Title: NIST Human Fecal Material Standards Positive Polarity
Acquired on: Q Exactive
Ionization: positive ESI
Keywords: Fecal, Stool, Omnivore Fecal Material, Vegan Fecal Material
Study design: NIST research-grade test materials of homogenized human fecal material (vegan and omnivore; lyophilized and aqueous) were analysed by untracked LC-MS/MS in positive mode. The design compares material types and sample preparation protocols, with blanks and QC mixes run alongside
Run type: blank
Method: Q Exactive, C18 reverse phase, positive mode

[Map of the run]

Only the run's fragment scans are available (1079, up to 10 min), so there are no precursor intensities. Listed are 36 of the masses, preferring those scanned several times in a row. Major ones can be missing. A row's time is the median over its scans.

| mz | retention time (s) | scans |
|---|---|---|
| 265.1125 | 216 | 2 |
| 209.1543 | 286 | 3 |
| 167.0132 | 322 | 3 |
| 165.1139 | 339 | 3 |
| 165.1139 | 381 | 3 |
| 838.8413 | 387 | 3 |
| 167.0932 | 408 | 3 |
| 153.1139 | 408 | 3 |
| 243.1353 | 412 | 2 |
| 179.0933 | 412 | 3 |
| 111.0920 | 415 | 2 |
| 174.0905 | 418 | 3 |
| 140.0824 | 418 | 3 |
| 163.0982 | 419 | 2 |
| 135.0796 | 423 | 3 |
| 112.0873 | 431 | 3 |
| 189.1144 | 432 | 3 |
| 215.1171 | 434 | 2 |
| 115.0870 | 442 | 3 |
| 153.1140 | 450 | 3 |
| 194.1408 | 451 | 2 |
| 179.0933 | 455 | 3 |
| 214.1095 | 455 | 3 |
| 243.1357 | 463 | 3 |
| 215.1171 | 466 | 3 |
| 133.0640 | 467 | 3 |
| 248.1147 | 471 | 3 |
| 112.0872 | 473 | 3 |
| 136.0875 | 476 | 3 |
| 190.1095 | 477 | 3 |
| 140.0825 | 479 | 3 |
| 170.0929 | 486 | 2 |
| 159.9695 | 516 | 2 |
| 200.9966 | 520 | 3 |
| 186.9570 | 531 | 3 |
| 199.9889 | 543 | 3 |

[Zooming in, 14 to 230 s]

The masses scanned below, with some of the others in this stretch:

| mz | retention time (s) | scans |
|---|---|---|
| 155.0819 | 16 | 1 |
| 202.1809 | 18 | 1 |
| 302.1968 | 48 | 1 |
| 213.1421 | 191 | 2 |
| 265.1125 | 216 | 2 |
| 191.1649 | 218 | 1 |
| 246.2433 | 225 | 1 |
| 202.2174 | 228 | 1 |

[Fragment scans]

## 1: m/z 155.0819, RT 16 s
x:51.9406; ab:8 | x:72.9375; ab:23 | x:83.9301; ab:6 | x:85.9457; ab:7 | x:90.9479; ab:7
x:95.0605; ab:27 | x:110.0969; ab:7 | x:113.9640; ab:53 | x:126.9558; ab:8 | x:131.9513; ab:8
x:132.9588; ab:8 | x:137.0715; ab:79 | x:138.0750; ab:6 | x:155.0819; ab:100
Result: Ion C7H11N2O2+, likely [M+H]+ of C7H10N2O2; structure open. Estimated probability 0.95.
Peaks:
  155.0819 precursor
  137.0715 C7H9N2O+ (loss of H2O)
  95.0605 C5H7N2+ (loss of C2H4O2)

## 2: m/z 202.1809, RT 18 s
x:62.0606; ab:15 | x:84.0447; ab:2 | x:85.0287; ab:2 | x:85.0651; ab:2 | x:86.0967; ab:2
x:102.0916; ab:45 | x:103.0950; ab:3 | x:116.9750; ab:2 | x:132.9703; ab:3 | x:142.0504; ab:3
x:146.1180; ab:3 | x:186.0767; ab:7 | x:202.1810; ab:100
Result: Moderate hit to 4-Hydroxy-1-(2-hydroxyethyl)-2,2,6,6-tetramethylpiperidine, CC1(C)CC(O)CC(C)(C)N1CCO; C11H23NO2 as [M+H]+. The formula is firmer than the structure.
Peaks:
  202.1810 precursor
  146.1180 C7H16NO2+ (loss of C4H8)
  102.0916 C5H12NO+
  85.0651 C5H9O+
  62.0606 C2H8NO+

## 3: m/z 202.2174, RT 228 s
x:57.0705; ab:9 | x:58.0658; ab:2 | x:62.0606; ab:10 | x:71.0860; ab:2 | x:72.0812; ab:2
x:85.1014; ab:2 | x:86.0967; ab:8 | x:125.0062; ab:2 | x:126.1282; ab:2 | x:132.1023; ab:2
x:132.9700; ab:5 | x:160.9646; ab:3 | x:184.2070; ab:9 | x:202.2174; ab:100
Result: The ion is C12H28NO+. Estimated probability 0.96.
Peaks:
  202.2174 precursor
  184.2070 C12H26N+ (loss of H2O)
  86.0967 C5H12N+
  85.1014 C6H13+
  72.0812 C4H10N+
  71.0860 C5H11+
  62.0606 C2H8NO+
  58.0658 C3H8N+
  57.0705 C4H9+

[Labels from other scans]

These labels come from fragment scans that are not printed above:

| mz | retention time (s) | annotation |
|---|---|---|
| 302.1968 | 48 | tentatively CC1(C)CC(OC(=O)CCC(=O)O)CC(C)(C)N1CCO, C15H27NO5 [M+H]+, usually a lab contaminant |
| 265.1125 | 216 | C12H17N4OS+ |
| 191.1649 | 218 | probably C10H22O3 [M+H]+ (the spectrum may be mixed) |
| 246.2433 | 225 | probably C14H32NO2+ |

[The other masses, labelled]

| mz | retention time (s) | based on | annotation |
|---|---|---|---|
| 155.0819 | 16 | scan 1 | probably C7H10N2O2 [M+H]+ |
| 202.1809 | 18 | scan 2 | tentatively 4-Hydroxy-1-(2-hydroxyethyl)-2,2,6,6-tetramethylpiperidine or an isomer, C11H23NO2 [M+H]+, usually a lab contaminant |
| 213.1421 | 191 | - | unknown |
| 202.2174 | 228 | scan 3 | C12H28NO+ |